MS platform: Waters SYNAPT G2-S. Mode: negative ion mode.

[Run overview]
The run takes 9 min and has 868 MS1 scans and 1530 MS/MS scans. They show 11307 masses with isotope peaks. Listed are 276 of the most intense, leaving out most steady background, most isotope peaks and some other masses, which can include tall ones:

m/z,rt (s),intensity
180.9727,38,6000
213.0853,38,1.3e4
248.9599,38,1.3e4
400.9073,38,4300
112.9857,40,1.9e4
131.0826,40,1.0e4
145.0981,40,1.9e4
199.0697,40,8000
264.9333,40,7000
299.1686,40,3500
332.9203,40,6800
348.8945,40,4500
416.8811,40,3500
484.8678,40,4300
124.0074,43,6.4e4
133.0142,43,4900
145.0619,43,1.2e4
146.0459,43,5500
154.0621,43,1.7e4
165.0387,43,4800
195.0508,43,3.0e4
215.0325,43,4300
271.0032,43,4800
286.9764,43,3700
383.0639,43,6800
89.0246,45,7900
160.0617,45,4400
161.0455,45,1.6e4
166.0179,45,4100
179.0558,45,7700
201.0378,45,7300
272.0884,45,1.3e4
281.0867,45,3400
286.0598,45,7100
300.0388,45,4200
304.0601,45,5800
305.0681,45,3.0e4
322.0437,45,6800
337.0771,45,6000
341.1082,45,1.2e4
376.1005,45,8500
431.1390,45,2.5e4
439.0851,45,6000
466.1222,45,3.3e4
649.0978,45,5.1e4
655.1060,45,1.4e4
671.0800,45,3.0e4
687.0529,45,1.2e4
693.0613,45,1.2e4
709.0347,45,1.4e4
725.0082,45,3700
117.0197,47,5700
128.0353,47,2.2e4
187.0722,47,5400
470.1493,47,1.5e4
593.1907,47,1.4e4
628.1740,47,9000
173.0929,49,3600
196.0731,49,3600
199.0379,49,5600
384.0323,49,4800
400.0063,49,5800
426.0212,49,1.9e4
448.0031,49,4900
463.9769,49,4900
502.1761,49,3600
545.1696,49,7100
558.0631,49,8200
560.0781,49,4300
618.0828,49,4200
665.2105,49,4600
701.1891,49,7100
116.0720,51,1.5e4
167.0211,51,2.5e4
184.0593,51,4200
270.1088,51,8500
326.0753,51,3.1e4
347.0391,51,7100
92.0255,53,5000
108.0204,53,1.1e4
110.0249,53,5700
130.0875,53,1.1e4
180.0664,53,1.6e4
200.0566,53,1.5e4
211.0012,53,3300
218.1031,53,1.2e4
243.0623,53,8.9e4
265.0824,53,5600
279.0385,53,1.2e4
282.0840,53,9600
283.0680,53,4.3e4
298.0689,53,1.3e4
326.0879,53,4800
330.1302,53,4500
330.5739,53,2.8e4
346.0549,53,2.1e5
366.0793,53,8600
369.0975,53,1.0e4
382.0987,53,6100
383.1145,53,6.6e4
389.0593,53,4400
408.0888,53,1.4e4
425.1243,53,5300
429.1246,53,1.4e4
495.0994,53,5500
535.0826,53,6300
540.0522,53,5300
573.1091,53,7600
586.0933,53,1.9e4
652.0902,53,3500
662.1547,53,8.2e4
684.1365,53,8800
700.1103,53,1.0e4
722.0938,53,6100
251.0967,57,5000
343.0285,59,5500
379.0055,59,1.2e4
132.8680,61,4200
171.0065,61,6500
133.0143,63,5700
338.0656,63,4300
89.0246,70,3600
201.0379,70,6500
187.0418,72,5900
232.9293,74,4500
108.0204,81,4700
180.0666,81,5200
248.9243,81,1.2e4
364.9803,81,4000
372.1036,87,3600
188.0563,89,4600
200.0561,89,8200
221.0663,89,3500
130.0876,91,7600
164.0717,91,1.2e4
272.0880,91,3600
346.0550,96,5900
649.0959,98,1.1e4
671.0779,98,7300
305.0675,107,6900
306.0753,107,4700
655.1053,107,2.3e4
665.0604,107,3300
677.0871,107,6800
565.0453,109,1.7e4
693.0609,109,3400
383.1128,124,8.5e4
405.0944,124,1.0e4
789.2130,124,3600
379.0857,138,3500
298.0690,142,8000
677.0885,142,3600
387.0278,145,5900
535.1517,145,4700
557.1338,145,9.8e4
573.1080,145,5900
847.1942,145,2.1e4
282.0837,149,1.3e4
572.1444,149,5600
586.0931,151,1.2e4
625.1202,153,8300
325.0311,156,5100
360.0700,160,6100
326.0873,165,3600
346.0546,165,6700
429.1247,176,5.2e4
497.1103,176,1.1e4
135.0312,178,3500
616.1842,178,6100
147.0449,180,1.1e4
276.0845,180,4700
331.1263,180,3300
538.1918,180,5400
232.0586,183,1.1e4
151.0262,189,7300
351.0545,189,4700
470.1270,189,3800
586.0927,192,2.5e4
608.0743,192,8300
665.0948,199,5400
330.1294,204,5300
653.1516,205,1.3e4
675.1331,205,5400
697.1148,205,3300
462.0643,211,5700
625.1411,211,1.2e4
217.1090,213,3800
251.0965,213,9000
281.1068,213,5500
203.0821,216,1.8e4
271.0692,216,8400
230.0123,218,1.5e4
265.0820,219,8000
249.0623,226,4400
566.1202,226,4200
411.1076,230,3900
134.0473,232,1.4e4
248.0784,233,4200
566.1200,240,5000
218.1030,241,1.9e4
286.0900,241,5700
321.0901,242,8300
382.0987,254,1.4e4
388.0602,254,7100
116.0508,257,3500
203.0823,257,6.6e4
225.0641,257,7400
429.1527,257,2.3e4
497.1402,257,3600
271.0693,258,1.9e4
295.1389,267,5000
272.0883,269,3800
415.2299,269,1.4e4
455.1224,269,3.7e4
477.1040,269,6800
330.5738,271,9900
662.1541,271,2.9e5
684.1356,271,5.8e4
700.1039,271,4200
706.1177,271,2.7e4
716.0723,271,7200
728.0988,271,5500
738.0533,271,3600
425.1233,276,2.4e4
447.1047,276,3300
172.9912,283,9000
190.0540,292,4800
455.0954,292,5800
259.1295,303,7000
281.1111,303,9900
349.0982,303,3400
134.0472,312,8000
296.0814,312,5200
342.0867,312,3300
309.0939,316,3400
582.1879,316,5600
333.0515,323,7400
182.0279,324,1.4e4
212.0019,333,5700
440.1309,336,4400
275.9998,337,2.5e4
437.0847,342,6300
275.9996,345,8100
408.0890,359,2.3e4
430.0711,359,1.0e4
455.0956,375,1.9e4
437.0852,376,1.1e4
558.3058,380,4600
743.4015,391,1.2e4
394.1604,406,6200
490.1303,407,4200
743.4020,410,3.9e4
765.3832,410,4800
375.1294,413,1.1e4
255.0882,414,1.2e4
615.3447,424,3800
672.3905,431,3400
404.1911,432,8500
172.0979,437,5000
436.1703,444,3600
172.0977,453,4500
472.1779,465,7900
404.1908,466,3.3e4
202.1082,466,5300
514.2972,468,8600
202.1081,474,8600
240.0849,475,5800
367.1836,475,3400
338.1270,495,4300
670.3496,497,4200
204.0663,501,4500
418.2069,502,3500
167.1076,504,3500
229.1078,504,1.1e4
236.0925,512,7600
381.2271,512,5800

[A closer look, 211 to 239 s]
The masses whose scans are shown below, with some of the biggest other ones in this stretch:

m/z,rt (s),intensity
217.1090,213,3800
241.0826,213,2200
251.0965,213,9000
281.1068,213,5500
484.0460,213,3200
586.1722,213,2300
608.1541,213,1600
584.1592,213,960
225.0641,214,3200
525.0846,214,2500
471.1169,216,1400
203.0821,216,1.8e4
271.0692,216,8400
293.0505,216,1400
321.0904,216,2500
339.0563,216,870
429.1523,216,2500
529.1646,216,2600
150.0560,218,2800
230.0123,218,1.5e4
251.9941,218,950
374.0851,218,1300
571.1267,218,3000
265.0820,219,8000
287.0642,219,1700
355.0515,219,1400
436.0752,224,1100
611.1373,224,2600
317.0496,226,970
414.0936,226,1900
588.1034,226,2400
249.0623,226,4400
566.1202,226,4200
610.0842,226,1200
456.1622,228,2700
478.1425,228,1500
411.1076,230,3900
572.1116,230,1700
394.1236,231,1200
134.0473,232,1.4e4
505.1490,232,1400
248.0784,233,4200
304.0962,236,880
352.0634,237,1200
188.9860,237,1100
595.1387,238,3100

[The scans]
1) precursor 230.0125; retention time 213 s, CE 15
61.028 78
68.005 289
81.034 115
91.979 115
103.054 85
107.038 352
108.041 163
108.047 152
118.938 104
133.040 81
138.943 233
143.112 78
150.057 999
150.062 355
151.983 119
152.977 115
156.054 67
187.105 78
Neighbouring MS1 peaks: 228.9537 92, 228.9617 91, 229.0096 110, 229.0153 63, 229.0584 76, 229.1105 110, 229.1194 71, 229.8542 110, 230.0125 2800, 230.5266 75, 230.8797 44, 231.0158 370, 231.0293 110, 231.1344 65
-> [M-H]- of C8H9NO5S; a weak lead is Paracetamol sulfate, CC(=O)Nc1ccc(OS(=O)(=O)O)cc1 or something close to it.

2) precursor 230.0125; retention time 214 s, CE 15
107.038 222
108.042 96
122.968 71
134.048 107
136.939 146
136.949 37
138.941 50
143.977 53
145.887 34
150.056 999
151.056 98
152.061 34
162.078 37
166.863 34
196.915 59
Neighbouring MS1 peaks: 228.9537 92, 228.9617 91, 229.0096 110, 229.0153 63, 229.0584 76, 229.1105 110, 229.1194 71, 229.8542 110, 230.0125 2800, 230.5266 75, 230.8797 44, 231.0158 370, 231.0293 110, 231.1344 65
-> [M-H]- of C8H9NO5S; a weak lead is Paracetamol sulfate, CC(=O)Nc1ccc(OS(=O)(=O)O)cc1 or something close to it. This scan alone may not settle the call. Estimated probability 0.57.
Peak assignments: 107.038 = C6H5NO-• | 143.977 = C4H2NO3S- (loss of C4H6O2) | 150.056 = C8H8NO2- (loss of SO3)
Candidates for C8H9NO5S [M-H]-, with the chance of each: Paracetamol sulfate, CC(=O)Nc1ccc(OS(=O)(=O)O)cc1 (0.36) | not listed (0.64)

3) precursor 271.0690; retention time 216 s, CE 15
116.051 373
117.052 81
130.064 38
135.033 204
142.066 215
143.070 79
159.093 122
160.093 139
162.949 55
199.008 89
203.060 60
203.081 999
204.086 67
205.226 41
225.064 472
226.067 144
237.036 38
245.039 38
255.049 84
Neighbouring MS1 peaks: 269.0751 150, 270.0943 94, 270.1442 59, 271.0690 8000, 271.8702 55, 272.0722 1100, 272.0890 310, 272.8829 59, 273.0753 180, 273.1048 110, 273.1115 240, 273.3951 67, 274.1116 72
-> Composition C12H12N2NaO4-; not identified further. This ion alone may not settle the call. Estimated probability 0.98.
Peak assignments: 116.051 = C8H6N- (loss of C4H6NNaO4) | 135.033 = C7H5NO2-• | 142.066 = C10H8N- (loss of C2H4NNaO4) | 159.093 = C10H11N2- (loss of C2HNaO4) | 225.064 = C11H10N2NaO2- (loss of CH2O2)

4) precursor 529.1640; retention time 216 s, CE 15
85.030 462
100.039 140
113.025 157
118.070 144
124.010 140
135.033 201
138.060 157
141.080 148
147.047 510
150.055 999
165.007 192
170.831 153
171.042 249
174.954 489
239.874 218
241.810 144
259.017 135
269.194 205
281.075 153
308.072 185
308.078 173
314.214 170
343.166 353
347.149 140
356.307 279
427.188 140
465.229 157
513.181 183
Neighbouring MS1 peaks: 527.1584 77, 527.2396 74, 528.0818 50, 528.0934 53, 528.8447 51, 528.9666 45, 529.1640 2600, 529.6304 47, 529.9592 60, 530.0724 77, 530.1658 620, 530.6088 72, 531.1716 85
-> No annotation.

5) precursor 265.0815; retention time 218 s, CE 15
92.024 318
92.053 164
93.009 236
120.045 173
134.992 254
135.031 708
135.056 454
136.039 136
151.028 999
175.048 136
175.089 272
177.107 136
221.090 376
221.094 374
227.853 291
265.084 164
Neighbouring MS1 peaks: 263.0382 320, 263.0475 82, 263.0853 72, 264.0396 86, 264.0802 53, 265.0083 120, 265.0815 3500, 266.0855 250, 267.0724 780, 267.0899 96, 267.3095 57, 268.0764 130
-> [M-H]- of C12H14N2O5; a weak lead is Aminobenzoyl-glutamate, Nc1ccc(C(=O)NC(CCC(=O)O)C(=O)O)cc1 or something close to it.

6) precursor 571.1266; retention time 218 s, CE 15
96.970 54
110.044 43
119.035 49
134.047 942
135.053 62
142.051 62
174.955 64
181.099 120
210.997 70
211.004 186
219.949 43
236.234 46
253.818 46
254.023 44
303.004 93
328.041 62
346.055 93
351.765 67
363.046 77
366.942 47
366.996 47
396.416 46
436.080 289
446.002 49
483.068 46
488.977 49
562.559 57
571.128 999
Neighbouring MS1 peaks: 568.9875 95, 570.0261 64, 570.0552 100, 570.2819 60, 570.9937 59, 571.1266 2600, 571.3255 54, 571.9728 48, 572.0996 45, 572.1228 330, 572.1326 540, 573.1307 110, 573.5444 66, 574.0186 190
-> Best ion formula, uncertain: C19H24N8O11P-. Estimated probability 0.57.
Peak assignments: 96.970 = H2O4P- | 119.035 = C4H7O4- | 142.051 = C6H8NO3- | 174.955 = C3N2O5P- | 219.949 = CH3NO10P- | 436.080 = C15H15N7O7P- (loss of C4H9NO4) | 483.068 = C16H16N6O10P- (loss of C3H8N2O) | 571.128 = precursor
Candidates for C19H25N8O11P [M-H]-, with the chance of each: CpA, Nc1ccn(C2OC(CO)C(OP(=O)(O)OCC3OC(n4cnc5c(N)ncnc54)C(O)C3O)C2O)c(=O)n1 (0.21) | Nc1ccn(C2OC(COP(=O)(O)OC3C(CO)OC(n4cnc5c(N)ncnc54)C3O)C(O)C2O)c(=O)n1 (0.14) | Nc1ccn(C2OC(COP(=O)(O)OC3C(O)C(CO)OC3n3cnc4c(N)ncnc43)C(O)C2O)c(=O)n1 (0.06) | Nc1ccn(C2OC(COP(=O)(O)C3(O)C(CO)OC(n4cnc5c(N)ncnc54)C3O)C(O)C2O)c(=O)n1 (0.05) | Nc1ccn(C2OC(CO)C(O)C2OP(=O)(O)OCC2OC(n3cnc4c(N)ncnc43)C(O)C2O)c(=O)n1 (0.03) | not listed (0.51)

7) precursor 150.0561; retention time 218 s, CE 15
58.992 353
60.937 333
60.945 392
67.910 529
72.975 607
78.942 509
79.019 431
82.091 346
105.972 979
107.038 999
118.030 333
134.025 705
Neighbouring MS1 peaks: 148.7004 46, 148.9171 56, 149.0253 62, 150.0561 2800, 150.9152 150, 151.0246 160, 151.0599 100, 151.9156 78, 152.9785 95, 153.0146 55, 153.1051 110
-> Appears at about the same time as scan 1, whose fragments include this mass, so it may be a piece formed before the scan. Going by this scan only: Best ion formula, uncertain: C8H8NO2-. Some main peaks are unassigned, so the spectrum may be mixed.

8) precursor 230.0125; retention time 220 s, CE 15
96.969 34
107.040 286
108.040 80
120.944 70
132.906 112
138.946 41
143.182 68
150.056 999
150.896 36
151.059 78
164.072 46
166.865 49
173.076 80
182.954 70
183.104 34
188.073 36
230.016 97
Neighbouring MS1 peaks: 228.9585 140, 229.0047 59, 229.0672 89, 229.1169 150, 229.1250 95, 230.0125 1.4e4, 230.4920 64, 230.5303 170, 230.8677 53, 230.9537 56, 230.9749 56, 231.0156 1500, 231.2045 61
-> [M-H]- of C8H9NO5S; a weak lead is Paracetamol sulfate, CC(=O)Nc1ccc(OS(=O)(=O)O)cc1 or something close to it. This scan alone may not settle the call. Estimated probability 0.52.
Peak assignments: 150.056 = C8H8NO2- (loss of SO3) | 230.016 = precursor
Candidates for C8H9NO5S [M-H]-, with the chance of each: Paracetamol sulfate, CC(=O)Nc1ccc(OS(=O)(=O)O)cc1 (0.36) | not listed (0.64)

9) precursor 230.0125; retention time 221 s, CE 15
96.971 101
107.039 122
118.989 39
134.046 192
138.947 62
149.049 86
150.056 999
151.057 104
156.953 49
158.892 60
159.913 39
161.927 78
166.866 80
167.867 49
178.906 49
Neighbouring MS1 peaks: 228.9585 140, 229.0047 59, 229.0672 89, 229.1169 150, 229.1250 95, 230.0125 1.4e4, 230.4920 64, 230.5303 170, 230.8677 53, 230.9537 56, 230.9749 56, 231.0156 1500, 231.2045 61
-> [M-H]- of C8H9NO5S; a weak lead is Paracetamol sulfate, CC(=O)Nc1ccc(OS(=O)(=O)O)cc1 or something close to it. This scan alone may not settle the call. Estimated probability 0.62.
Peak assignments: 107.039 = C6H5NO-• | 150.056 = C8H8NO2- (loss of SO3)
Candidates for C8H9NO5S [M-H]-, with the chance of each: Paracetamol sulfate, CC(=O)Nc1ccc(OS(=O)(=O)O)cc1 (0.39) | not listed (0.61)

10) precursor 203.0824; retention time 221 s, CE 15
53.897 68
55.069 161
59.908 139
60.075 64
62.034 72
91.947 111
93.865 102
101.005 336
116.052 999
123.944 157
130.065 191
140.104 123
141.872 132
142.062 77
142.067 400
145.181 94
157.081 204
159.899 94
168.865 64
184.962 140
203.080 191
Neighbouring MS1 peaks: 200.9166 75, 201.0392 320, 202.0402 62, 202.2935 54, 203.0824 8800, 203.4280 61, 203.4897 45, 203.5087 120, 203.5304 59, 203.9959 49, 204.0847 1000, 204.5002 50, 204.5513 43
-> Ion C11H11N2O2-, likely [M-H]- of C11H12N2O2; structure open.

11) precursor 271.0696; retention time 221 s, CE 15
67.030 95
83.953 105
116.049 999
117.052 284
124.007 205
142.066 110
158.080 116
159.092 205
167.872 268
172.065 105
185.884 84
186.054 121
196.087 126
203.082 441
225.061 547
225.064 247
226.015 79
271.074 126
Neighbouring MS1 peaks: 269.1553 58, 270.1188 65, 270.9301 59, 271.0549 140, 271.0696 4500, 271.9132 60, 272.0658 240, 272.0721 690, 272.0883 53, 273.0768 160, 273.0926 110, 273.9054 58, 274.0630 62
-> Appears at about the same time as scan 10, and together they fit one molecule, C11H12N2O2, as [M-H]- there and [M-H+HCOONa]- here. That would make the ion C12H12N2NaO4-.
Peak assignments: 67.030 = C3H3N2- | 116.049 = C6H7NNa- (loss of C6H5NO4) | 142.066 = C10H8N- (loss of C2H4NNaO4) | 172.065 = C10H8N2O-• | 186.054 = C9H9NNaO2- (loss of C3H3NO2) | 203.082 = C11H11N2O2- (loss of CHNaO2) | 225.064 = C11H10N2NaO2- (loss of CH2O2) | 271.074 = precursor

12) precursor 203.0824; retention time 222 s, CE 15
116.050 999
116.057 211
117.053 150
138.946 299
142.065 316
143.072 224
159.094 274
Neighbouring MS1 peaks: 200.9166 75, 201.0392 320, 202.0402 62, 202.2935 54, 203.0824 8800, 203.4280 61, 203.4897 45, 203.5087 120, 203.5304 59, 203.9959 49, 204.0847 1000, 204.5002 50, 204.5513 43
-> Ion C11H11N2O2-, likely [M-H]- of C11H12N2O2; structure open. Estimated probability 0.93.
Peak assignments: 116.050 = C8H6N- (loss of C3H5NO2) | 159.094 = C10H11N2- (loss of CO2)
Candidates for C11H12N2O2 [M-H]-, with the chance of each: Tryptophan, NC(Cc1c[nH]c2ccccc12)C(=O)O (0.13) | Isotryptophan, NC(Cc1cc2ccccc2[nH]1)C(=O)O (0.04) | 3-amino-3-(1H-indol-3-yl)propanoic acid, NC(CC(=O)O)c1c[nH]c2ccccc12 (0.03) | not listed (0.80)

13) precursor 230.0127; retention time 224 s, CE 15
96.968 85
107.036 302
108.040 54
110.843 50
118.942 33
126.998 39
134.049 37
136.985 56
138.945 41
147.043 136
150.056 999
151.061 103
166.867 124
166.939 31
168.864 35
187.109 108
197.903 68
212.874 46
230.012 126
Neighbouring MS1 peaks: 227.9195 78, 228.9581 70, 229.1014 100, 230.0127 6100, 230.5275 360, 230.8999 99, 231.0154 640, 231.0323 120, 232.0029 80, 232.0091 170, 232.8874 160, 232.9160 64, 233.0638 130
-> [M-H]- of C8H9NO5S; a weak lead is Paracetamol sulfate, CC(=O)Nc1ccc(OS(=O)(=O)O)cc1 or something close to it. This scan alone may not settle the call. Estimated probability 0.52.
Peak assignments: 150.056 = C8H8NO2- (loss of SO3) | 230.012 = precursor
Candidates for C8H9NO5S [M-H]-, with the chance of each: Paracetamol sulfate, CC(=O)Nc1ccc(OS(=O)(=O)O)cc1 (0.36) | not listed (0.64)

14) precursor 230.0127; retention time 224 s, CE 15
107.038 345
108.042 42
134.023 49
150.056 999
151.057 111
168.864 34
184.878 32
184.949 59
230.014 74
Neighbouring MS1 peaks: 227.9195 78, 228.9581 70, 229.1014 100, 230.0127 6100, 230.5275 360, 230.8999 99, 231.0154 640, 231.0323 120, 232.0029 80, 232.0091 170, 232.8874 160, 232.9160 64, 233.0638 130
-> Likely Paracetamol sulfate, CC(=O)Nc1ccc(OS(=O)(=O)O)cc1 (C8H9NO5S, [M-H]-). Estimated probability 0.90.
Peak assignments: 107.038 = C6H5NO-• | 150.056 = C8H8NO2- (loss of SO3) | 230.014 = precursor
Candidates for C8H9NO5S [M-H]-, with the chance of each: Paracetamol sulfate, CC(=O)Nc1ccc(OS(=O)(=O)O)cc1 (0.90) | not listed (0.10)

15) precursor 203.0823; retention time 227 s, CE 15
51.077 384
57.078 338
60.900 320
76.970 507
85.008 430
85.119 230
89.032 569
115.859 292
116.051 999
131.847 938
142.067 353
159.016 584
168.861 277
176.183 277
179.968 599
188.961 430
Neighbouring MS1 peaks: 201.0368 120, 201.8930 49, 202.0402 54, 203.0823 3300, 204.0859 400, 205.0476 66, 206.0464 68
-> Best ion formula, uncertain: C11H11N2O2-. Some main peaks are unassigned, so the spectrum may be mixed.

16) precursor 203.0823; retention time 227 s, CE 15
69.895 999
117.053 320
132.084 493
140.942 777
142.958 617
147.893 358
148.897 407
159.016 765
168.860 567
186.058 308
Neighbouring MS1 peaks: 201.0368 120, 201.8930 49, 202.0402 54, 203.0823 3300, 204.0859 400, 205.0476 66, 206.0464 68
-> Best ion formula, uncertain: C11H11N2O2-. This scan alone may not settle the call. Some main peaks are unassigned, so the spectrum may be mixed.

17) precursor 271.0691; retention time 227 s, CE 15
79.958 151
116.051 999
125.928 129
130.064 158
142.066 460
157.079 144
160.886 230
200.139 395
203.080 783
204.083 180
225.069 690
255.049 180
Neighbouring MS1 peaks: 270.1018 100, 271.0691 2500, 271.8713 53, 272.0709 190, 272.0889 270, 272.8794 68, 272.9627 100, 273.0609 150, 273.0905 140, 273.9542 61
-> Appears at about the same time as scan 10, and together they fit one molecule, C11H12N2O2, as [M-H]- there and [M-H+HCOONa]- here. That would make the ion C12H12N2NaO4-.
Peak assignments: 116.051 = C8H6N- (loss of C4H6NNaO4) | 130.064 = C7H9NNa- (loss of C5H3NO4) | 142.066 = C10H8N- (loss of C2H4NNaO4)

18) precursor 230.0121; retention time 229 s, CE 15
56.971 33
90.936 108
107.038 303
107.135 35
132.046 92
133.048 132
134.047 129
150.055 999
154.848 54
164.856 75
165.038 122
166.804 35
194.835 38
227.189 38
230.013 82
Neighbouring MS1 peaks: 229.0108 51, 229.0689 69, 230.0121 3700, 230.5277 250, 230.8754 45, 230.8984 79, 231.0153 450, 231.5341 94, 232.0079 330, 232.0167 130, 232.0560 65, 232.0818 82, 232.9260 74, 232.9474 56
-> [M-H]- of C8H9NO5S; a weak lead is Paracetamol sulfate, CC(=O)Nc1ccc(OS(=O)(=O)O)cc1 or something close to it. Estimated probability 0.56.
Peak assignments: 107.038 = C6H5NO-• | 132.046 = C8H6NO- (loss of H2O4S) | 150.055 = C8H8NO2- (loss of SO3) | 230.013 = precursor
Candidates for C8H9NO5S [M-H]-, with the chance of each: Paracetamol sulfate, CC(=O)Nc1ccc(OS(=O)(=O)O)cc1 (0.44) | not listed (0.56)

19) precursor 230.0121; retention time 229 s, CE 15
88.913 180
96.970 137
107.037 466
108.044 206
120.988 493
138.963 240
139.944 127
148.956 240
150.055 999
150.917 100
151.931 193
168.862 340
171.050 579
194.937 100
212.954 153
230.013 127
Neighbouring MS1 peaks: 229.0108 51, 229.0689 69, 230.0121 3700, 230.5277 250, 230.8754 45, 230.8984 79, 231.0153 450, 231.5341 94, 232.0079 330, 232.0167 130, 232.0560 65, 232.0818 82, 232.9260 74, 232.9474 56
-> [M-H]- of C8H9NO5S; a weak lead is Paracetamol sulfate, CC(=O)Nc1ccc(OS(=O)(=O)O)cc1 or something close to it. Some main peaks are unassigned, so the spectrum may be mixed.

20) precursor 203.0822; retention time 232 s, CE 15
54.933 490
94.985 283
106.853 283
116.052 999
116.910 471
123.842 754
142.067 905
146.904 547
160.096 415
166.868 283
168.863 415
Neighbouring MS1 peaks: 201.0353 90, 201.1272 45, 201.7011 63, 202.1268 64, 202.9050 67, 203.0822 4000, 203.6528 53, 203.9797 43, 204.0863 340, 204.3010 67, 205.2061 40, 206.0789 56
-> Ion C11H11N2O2-, likely [M-H]- of C11H12N2O2; structure open. Some main peaks are unassigned, so the spectrum may be mixed.

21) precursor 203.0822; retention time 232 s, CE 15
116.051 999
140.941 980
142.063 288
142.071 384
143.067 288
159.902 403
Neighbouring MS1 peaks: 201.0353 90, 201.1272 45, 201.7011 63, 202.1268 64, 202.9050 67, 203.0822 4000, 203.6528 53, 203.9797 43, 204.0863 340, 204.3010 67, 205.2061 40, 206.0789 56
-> Ion C11H11N2O2-, likely [M-H]- of C11H12N2O2; structure open. Some main peaks are unassigned, so the spectrum may be mixed.

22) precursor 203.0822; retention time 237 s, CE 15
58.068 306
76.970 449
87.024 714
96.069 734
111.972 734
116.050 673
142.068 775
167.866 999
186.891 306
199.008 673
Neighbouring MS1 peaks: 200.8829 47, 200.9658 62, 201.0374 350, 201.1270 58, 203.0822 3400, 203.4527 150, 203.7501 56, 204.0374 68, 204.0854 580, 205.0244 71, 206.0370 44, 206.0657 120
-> Best ion formula, uncertain: C11H11N2O2-. Some main peaks are unassigned, so the spectrum may be mixed.

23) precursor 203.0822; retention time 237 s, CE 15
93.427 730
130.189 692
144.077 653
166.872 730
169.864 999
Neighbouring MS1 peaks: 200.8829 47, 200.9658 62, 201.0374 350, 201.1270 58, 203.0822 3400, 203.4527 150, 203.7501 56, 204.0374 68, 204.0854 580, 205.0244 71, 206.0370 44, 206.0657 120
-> Composition C11H11N2O2-; not identified further. This scan alone may not settle the call. Some main peaks are unassigned, so the spectrum may be mixed.

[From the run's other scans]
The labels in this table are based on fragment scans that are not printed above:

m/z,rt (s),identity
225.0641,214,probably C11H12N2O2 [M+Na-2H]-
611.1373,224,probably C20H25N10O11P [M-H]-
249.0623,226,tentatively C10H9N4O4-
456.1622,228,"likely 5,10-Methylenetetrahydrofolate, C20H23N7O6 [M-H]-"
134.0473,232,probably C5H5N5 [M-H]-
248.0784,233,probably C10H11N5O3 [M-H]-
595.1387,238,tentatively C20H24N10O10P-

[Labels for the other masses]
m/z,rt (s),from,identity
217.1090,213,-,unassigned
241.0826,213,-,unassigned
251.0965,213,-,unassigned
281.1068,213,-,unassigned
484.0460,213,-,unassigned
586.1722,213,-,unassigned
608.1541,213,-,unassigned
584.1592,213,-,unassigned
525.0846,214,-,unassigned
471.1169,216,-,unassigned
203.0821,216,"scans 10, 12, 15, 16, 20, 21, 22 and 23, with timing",probably [M-H]- of the molecule that gives 225.0641 (C11H12N2O2)
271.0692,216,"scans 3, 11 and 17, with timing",probably [M-H+HCOONa]- of the molecule that gives 225.0641 (C11H12N2O2)
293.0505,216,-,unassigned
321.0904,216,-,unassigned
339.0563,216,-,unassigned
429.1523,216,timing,probably [2M+Na-2H]- of the molecule that gives 225.0641 (C11H12N2O2)
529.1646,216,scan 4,unassigned
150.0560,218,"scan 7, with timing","C8H8NO2-, probably an in-source fragment of the molecule that gives 230.0123 (likely Paracetamol sulfate)"
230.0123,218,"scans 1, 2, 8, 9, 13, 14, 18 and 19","likely Paracetamol sulfate, C8H9NO5S [M-H]-"
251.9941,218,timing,probably [M+Na-2H]- of the molecule that gives 230.0123 (likely Paracetamol sulfate)
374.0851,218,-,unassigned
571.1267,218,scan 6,tentatively C19H24N8O11P-
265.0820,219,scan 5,"tentatively Aminobenzoyl-glutamate or an isomer, C12H14N2O5 [M-H]-"
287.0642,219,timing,probably [M+Na-2H]- of the molecule that gives 265.0820 (tentatively Aminobenzoyl-glutamate or an isomer)
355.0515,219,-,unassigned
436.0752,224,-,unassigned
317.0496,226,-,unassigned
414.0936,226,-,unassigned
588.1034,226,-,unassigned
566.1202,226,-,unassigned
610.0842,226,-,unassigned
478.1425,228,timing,"probably [M+Na-2H]- of the molecule that gives 456.1622 (likely 5,10-Methylenetetrahydrofolate)"
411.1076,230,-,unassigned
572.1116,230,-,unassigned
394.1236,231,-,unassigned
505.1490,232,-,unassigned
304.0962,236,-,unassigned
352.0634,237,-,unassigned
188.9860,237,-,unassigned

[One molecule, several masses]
- At 214 s, 4 masses probably come from one molecule, C11H12N2O2: 225.0641 [M+Na-2H]-, 203.0821 [M-H]-, 271.0692 [M-H+HCOONa]- and 429.1523 [2M+Na-2H]-.
- At 218 s, 3 masses probably come from one molecule, likely Paracetamol sulfate (C8H9NO5S): 230.0123 [M-H]-, 251.9941 [M+Na-2H]- and 150.0560 fragment.
- At 219 s, 2 masses probably come from one molecule, tentatively Aminobenzoyl-glutamate or an isomer (C12H14N2O5): 265.0820 [M-H]- and 287.0642 [M+Na-2H]-.
- At 228 s, 2 masses probably come from one molecule, likely 5,10-Methylenetetrahydrofolate (C20H23N7O6): 456.1622 [M-H]- and 478.1425 [M+Na-2H]-.